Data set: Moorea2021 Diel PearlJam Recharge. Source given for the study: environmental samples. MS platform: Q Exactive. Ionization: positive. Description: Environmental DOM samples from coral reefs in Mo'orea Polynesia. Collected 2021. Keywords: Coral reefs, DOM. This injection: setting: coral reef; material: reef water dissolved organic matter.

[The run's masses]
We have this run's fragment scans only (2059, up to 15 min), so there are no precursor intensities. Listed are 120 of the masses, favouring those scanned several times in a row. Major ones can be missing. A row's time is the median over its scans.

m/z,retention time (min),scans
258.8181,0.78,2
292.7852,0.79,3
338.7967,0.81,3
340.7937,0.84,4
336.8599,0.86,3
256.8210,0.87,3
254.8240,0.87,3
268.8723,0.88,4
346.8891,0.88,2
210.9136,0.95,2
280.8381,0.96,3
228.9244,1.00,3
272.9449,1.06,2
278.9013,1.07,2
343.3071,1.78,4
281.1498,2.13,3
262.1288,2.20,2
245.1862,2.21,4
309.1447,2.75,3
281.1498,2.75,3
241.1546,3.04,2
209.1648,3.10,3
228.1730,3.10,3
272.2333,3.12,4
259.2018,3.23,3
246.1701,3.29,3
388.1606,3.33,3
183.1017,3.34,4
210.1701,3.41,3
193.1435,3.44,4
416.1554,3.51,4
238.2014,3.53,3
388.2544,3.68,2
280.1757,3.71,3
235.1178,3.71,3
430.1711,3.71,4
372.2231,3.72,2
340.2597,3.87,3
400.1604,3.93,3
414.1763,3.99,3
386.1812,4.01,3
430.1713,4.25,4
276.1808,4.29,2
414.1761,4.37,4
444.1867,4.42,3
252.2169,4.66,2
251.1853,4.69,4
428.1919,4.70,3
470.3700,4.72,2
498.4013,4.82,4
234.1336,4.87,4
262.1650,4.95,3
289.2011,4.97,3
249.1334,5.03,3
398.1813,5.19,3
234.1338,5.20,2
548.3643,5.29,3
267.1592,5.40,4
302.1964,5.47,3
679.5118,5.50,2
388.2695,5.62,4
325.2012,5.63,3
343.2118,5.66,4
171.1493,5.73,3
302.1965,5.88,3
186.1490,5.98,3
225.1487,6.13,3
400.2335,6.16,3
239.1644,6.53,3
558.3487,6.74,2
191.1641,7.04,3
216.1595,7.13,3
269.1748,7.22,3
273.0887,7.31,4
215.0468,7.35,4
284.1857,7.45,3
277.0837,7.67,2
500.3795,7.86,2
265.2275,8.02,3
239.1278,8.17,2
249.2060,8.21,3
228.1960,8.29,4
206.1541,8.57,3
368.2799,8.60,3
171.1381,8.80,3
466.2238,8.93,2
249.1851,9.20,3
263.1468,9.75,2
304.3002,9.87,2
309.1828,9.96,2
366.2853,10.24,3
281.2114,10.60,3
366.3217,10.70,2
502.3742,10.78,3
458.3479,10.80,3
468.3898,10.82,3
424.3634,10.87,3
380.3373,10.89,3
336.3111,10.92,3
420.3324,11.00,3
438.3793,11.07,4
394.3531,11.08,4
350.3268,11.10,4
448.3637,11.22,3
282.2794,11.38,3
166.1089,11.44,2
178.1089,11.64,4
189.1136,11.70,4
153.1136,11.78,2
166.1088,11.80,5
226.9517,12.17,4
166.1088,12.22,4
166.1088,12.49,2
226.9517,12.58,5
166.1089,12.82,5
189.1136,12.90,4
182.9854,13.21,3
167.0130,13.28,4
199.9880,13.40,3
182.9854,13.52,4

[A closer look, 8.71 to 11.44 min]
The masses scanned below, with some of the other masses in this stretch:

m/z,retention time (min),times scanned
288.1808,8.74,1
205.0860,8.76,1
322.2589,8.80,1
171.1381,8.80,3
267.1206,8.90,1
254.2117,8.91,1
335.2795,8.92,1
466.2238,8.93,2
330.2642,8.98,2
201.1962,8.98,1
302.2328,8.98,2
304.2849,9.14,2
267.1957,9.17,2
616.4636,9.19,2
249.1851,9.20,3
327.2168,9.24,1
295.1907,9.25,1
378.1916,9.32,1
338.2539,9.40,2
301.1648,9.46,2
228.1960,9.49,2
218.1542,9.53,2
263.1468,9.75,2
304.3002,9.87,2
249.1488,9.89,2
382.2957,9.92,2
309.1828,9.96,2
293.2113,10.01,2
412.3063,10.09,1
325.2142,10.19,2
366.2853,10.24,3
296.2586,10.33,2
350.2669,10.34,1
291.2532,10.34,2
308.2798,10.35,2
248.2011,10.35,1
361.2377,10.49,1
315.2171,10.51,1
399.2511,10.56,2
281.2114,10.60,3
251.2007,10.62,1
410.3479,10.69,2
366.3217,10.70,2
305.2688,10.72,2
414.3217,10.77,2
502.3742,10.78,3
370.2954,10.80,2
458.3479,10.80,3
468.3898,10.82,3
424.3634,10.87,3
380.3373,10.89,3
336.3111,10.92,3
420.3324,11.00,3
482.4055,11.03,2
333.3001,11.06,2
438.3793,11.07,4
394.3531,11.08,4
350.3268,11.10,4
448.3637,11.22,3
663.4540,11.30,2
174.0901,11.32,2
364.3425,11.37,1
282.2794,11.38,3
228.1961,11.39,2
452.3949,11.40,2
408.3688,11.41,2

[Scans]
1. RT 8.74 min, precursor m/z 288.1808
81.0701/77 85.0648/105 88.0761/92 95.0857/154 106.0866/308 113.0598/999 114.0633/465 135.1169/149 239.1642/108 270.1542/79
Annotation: Tentative composition C14H26NO5+.
Peak formulas, by exact mass: 81.0701 = C6H9+; 85.0648 = C5H9O+; 88.0761 = C4H10NO+; 95.0857 = C7H11+ loss of C7H15NO5; 106.0866 = C4H12NO2+ loss of C10H14O3; 113.0598 = C6H9O2+ loss of C8H17NO3; 135.1169 = C10H15+ loss of C4H11NO5

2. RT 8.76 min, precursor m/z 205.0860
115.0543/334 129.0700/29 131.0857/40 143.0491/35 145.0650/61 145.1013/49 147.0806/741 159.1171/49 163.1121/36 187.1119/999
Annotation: Ion formula C12H13O3+; adduct and structure open.
Peak formulas, by exact mass: 115.0543 = C9H7+ loss of C3H6O3; 131.0857 = C10H11+ loss of C2H2O3; 145.0650 = C10H9O+ loss of C2H4O2; 147.0806 = C10H11O+ loss of C2H2O2

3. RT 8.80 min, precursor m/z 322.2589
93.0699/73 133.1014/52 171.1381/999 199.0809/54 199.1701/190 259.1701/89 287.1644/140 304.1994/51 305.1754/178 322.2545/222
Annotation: Tentatively 2-[2-(2-ethoxyethoxy)ethoxy]ethyl octanoate, CCCCCCCC(=O)OCCOCCOCCOCC (C16H32O5, [M+NH4]+).
Candidates for C16H32O5 [M+NH4]+, with the chance of each: 2-[2-(2-ethoxyethoxy)ethoxy]ethyl octanoate, CCCCCCCC(=O)OCCOCCOCCOCC, p=0.59; 2-[2-(2-ethoxyethoxy)ethoxy]ethyl 2-ethylhexanoate, CCCCC(CC)C(=O)OCCOCCOCCOCC, p=0.07; 2-[2-(2-hydroxyethoxy)ethoxy]ethyl decanoate, CCCCCCCCCC(=O)OCCOCCOCCO, p=0.04; other, p=0.30
Peak formulas, by exact mass: 93.0699 = C7H9+; 133.1014 = C10H13+; 171.1381 = C10H19O2+

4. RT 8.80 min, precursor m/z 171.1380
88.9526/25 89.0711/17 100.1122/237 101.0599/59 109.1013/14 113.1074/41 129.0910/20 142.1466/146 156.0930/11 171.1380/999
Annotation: Likely formula C10H18O2 ([M+H]+, ion C10H19O2+).

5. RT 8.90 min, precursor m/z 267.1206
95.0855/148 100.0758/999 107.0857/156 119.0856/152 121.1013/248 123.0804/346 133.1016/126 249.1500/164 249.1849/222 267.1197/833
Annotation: Ion formula C12H20NaO5+; adduct and structure open. Another ion of the same compound would help confirm this.

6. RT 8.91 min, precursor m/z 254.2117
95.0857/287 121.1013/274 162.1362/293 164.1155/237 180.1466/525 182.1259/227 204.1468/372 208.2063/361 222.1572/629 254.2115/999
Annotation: Tentative composition C15H28NO2+.

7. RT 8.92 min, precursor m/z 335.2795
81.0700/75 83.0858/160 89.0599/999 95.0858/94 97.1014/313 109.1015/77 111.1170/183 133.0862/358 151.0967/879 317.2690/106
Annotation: Likely formula C18H38O5 ([M+H]+, ion C18H39O5+).
Candidates for C18H38O5 [M+H]+, with the chance of each: 1-[2-[2-(2-hydroxyethoxy)ethoxy]ethoxy]dodecan-2-ol, CCCCCCCCCCC(O)COCCOCCOCCO, p=0.10; other, p=0.90
Peak formulas, by exact mass: 81.0700 = C6H9+; 83.0858 = C6H11+; 95.0858 = C7H11+; 97.1014 = C7H13+; 109.1015 = C8H13+; 111.1170 = C8H15+; 151.0967 = C6H15O4+ loss of C12H24O; 317.2690 = C18H37O4+ loss of H2O

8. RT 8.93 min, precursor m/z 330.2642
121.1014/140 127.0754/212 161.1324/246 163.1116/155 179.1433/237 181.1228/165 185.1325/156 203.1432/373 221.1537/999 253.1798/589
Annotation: Tentative composition C18H36NO4+.
Peak formulas, by exact mass: 121.1014 = C9H13+; 127.0754 = C7H11O2+; 161.1324 = C12H17+; 163.1116 = C11H15O+; 179.1433 = C12H19O+; 181.1228 = C11H17O2+; 253.1798 = C15H25O3+

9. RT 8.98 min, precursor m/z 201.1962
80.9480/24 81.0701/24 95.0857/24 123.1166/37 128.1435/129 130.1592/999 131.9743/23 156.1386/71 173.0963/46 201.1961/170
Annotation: Likely formula C11H24N2O ([M+H]+, ion C11H25N2O+).
Peak formulas, by exact mass: 128.1435 = C8H18N+ loss of C3H7NO; 130.1592 = C8H20N+ loss of C3H5NO; 156.1386 = C9H18NO+ loss of C2H7N; 201.1961 = precursor

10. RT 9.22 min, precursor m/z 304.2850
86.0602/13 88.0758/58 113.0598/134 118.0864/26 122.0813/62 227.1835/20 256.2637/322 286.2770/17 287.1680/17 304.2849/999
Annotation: Ion formula C17H38NO3+; adduct and structure open. Class: Organonitrogen compounds.
Peak formulas, by exact mass: 88.0758 = C4H10NO+; 113.0598 = C6H9O2+; 118.0864 = C5H12NO2+ loss of C12H26O; 122.0813 = C4H12NO3+ loss of C13H26; 256.2637 = C16H34NO+ loss of CH4O2; 304.2849 = precursor

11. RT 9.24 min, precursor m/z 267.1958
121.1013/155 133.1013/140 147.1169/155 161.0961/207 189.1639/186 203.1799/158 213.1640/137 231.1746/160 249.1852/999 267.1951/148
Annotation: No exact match. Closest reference: b-Caryophyllene oxide, C=C1CCC2OC2(C)CCC2C1CC2(C)C ([M+H]+ 221.1900), shifted by +46.0055 (+CH2O2). Formula C16H26O3, [M+H]+. The scaffold is a hypothesis.
Peak formulas, by exact mass: 121.1013 = C9H13+ loss of C7H14O3; 133.1013 = C10H13+ loss of C6H14O3; 147.1169 = C11H15+ loss of C5H12O3; 203.1799 = C15H23+ loss of CH2O2 + H2O; 249.1852 = C16H25O2+ loss of H2O; 267.1951 = precursor

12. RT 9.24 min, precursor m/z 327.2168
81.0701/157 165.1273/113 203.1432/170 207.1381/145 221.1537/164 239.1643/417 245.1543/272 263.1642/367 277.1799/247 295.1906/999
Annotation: Ion formula C18H31O5+; adduct and structure open.
Peak formulas, by exact mass: 81.0701 = C6H9+; 165.1273 = C11H17O+ loss of C7H14O4; 207.1381 = C13H19O2+ loss of C5H12O3; 221.1537 = C14H21O2+ loss of C4H10O3; 239.1643 = C14H23O3+ loss of C4H8O2; 245.1543 = C16H21O2+; 263.1642 = C16H23O3+; 277.1799 = C17H25O3+; 295.1906 = C17H27O4+ loss of CH4O

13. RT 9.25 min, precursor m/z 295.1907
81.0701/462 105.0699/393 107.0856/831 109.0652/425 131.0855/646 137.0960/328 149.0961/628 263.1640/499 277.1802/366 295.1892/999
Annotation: Ion formula C17H27O4+; adduct and structure open.
Peak formulas, by exact mass: 81.0701 = C6H9+; 105.0699 = C8H9+ loss of C9H18O4; 107.0856 = C8H11+ loss of C9H16O4; 109.0652 = C7H9O+ loss of C10H18O3; 131.0855 = C10H11+ loss of C7H16O4; 137.0960 = C9H13O+ loss of C8H14O3; 149.0961 = C10H13O+ loss of C7H14O3; 263.1640 = C16H23O3+ loss of CH4O; 277.1802 = C17H25O3+ loss of H2O; 295.1892 = precursor

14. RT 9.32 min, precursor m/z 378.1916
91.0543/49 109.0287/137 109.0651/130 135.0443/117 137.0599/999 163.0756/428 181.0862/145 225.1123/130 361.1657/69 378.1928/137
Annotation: Ion formula C20H28NO6+; adduct and structure open.
Peak formulas, by exact mass: 91.0543 = C7H7+; 109.0287 = C6H5O2+; 109.0651 = C7H9O+; 135.0443 = C8H7O2+; 137.0599 = C8H9O2+; 163.0756 = C10H11O2+; 181.0862 = C10H13O3+ loss of C10H15NO3; 225.1123 = C12H17O4+ loss of C8H11NO2; 361.1657 = C20H25O6+ loss of NH3; 378.1928 = precursor

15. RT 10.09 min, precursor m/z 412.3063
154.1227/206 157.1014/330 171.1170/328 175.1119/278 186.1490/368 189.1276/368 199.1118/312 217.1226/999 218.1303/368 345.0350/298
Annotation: Tentative composition C23H42NO5+.
Peak formulas, by exact mass: 154.1227 = C9H16NO+; 157.1014 = C12H13+; 171.1170 = C13H15+; 175.1119 = C12H15O+; 186.1490 = C10H20NO2+; 189.1276 = C13H17O+; 199.1118 = C14H15O+; 217.1226 = C14H17O2+; 218.1303 = C14H18O2+•

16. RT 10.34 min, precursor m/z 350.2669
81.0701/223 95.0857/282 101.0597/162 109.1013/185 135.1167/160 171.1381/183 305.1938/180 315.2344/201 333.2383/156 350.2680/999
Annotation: Ion formula C19H37NNaO3+; adduct and structure open. Another ion of the same compound would help confirm this.
Peak formulas, by exact mass: 81.0701 = C6H9+; 95.0857 = C7H11+; 101.0597 = C5H9O2+; 109.1013 = C8H13+; 135.1167 = C10H15+; 171.1381 = C10H19O2+ loss of C9H18NNaO; 350.2680 = precursor

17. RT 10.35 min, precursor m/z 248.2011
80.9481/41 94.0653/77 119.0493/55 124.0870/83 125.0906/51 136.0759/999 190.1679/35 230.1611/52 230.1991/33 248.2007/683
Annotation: Ion formula C16H26NO+; adduct and structure open.
Peak formulas, by exact mass: 94.0653 = C6H8N+ loss of C10H18O; 119.0493 = C8H7O+ loss of C8H19N; 136.0759 = C8H10NO+ loss of C8H16; 248.2007 = precursor

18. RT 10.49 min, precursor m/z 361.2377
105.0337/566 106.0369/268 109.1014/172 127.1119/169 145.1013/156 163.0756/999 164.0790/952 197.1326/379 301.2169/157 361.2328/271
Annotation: Ion formula C22H33O4+; adduct and structure open.
Peak formulas, by exact mass: 105.0337 = C7H5O+; 109.1014 = C8H13+; 127.1119 = C8H15O+; 145.1013 = C11H13+; 163.0756 = C10H11O2+ loss of C12H22O2; 197.1326 = C15H17+ loss of C7H16O4; 301.2169 = C20H29O2+ loss of C2H4O2

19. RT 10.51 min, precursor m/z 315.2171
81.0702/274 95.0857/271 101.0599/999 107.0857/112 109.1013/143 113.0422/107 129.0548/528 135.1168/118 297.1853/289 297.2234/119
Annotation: Ion formula C17H31O5+; adduct and structure open. Another ion of the same compound would help confirm this.
Peak formulas, by exact mass: 81.0702 = C6H9+; 95.0857 = C7H11+; 101.0599 = C5H9O2+; 107.0857 = C8H11+; 109.1013 = C8H13+; 129.0548 = C6H9O3+ loss of C11H22O2; 135.1168 = C10H15+ loss of C7H16O5

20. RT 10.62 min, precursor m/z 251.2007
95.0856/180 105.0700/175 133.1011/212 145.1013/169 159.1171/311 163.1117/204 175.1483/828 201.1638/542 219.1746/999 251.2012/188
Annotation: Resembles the [M+H-H2O]+ spectrum of 5-hydroxyculmorin (CC1(C)C(O)CCC2(C)C3C(O)CC2(C)C(O)C31, m/z 237.1849); the precursor differs by +CH2. Ion formula C16H27O2+. Reads as one more CH2 (methylated form or homolog). The link is tentative.
Peak formulas, by exact mass: 95.0856 = C7H11+ loss of C9H16O2; 105.0700 = C8H9+ loss of C8H18O2; 133.1011 = C10H13+ loss of C6H14O2; 163.1117 = C11H15O+ loss of C5H12O; 175.1483 = C13H19+ loss of C3H8O2; 201.1638 = C15H21+; 219.1746 = C15H23O+ loss of CH4O; 251.2012 = precursor

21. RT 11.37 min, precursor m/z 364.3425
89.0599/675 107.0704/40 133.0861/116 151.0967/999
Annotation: [M+NH4]+ of C20H42O4; a weak lead is 2-[2-(2-tetradecoxyethoxy)ethoxy]ethanol, CCCCCCCCCCCCCCOCCOCCOCCO or something close to it.
Peak formulas, by exact mass: 151.0967 = C6H15O4+

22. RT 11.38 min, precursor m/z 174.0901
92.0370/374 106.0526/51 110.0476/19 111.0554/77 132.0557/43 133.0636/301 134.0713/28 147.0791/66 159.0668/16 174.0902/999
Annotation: Precursor loses HCN to 147.0791. Low-mass fragments fit 134.0713 C7H8N3+, 132.0557 C7H6N3+.

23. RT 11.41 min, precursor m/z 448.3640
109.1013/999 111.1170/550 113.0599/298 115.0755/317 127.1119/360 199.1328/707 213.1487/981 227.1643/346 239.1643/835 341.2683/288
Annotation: Tentative composition C24H50NO6+.
Peak formulas, by exact mass: 109.1013 = C8H13+; 111.1170 = C8H15+; 113.0599 = C6H9O2+; 115.0755 = C6H11O2+; 127.1119 = C8H15O+; 199.1328 = C11H19O3+; 213.1487 = C12H21O3+; 227.1643 = C13H23O3+; 239.1643 = C14H23O3+

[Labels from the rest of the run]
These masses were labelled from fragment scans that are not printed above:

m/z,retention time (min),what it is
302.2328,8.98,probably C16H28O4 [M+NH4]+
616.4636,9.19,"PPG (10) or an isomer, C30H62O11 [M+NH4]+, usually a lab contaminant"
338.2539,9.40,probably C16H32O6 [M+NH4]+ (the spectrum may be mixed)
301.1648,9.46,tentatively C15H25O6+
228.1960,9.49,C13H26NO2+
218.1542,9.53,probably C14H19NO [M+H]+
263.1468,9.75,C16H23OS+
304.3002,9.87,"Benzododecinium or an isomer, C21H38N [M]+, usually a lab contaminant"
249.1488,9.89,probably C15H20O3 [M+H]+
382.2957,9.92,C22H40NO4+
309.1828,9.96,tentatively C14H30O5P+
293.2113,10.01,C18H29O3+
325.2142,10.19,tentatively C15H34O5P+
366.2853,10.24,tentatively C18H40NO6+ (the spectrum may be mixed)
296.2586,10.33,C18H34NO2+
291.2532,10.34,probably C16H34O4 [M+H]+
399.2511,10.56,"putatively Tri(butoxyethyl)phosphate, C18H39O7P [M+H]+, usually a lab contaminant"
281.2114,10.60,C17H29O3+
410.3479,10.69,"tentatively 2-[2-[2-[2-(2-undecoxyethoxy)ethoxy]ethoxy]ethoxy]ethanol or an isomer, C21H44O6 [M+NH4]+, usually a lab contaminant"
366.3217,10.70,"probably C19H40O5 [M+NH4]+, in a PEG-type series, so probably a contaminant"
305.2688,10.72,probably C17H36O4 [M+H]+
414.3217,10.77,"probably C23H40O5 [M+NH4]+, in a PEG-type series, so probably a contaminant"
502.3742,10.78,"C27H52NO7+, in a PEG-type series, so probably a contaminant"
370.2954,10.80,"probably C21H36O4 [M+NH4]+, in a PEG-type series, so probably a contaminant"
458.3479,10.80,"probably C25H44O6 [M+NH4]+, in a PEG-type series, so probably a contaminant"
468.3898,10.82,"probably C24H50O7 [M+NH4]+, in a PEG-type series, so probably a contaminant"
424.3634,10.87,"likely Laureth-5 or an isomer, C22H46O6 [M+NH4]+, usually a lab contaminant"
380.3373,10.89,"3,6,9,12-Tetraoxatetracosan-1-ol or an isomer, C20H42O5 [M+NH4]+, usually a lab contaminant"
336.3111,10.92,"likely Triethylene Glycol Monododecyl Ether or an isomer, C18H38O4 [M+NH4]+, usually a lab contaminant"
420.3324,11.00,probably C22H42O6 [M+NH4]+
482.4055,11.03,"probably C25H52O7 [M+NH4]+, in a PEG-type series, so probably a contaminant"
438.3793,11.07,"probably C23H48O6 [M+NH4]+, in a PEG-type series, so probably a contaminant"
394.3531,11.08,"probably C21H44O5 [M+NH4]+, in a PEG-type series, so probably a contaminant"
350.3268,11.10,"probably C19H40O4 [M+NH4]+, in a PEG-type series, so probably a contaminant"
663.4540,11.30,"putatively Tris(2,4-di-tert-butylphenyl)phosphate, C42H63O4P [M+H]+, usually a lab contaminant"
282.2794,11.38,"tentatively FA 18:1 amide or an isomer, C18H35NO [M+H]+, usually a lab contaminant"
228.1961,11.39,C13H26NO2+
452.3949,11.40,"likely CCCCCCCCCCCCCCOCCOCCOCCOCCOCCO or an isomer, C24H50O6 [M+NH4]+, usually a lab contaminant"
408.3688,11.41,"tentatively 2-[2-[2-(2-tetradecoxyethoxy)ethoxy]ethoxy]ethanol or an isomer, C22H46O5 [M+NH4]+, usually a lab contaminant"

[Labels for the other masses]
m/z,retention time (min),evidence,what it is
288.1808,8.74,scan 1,tentatively C14H26NO5+
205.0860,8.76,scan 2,C12H13O3+
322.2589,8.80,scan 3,"tentatively 2-[2-(2-ethoxyethoxy)ethoxy]ethyl octanoate, C16H32O5 [M+NH4]+, usually a lab contaminant"
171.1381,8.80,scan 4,probably C10H18O2 [M+H]+
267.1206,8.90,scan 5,probably C12H20NaO5+
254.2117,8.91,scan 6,tentatively C15H28NO2+
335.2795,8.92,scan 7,probably C18H38O5 [M+H]+
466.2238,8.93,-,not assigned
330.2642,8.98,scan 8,tentatively C18H36NO4+
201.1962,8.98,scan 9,probably C11H24N2O [M+H]+
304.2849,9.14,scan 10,C17H38NO3+
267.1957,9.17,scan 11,probably C16H26O3 [M+H]+
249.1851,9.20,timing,probably [M+H-H2O]+ of the molecule that gives 267.1957 (C16H26O3)
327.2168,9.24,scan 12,C18H31O5+
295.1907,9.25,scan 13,C17H27O4+
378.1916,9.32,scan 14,C20H28NO6+
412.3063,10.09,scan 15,tentatively C23H42NO5+
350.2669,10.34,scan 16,probably C19H37NNaO3+
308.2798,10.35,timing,probably [M+NH4]+ of the molecule that gives 291.2532 (C16H34O4)
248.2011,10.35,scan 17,C16H26NO+
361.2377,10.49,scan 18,C22H33O4+
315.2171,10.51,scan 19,probably C17H31O5+
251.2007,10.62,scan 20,C16H27O2+
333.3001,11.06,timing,"probably [M+H]+ of the molecule that gives 350.3268 (C19H40O4), in a PEG-type series, so probably a contaminant"
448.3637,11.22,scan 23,tentatively C24H50NO6+
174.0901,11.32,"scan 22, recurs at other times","not assigned (perhaps background, or a peak's tail)"
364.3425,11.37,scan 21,"tentatively 2-[2-(2-tetradecoxyethoxy)ethoxy]ethanol or an isomer, C20H42O4 [M+NH4]+, usually a lab contaminant"

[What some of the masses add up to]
- At 9.17 min, 2 masses probably come from one molecule, C16H26O3: 267.1957 [M+H]+ and 249.1851 [M+H-H2O]+.
- At 10.34 min, 2 masses probably come from one molecule, C16H34O4: 291.2532 [M+H]+ and 308.2798 [M+NH4]+.
- At 11.10 min, 2 masses probably come from one molecule, C19H40O4, in a PEG-type series, so probably a contaminant: 350.3268 [M+NH4]+ and 333.3001 [M+H]+.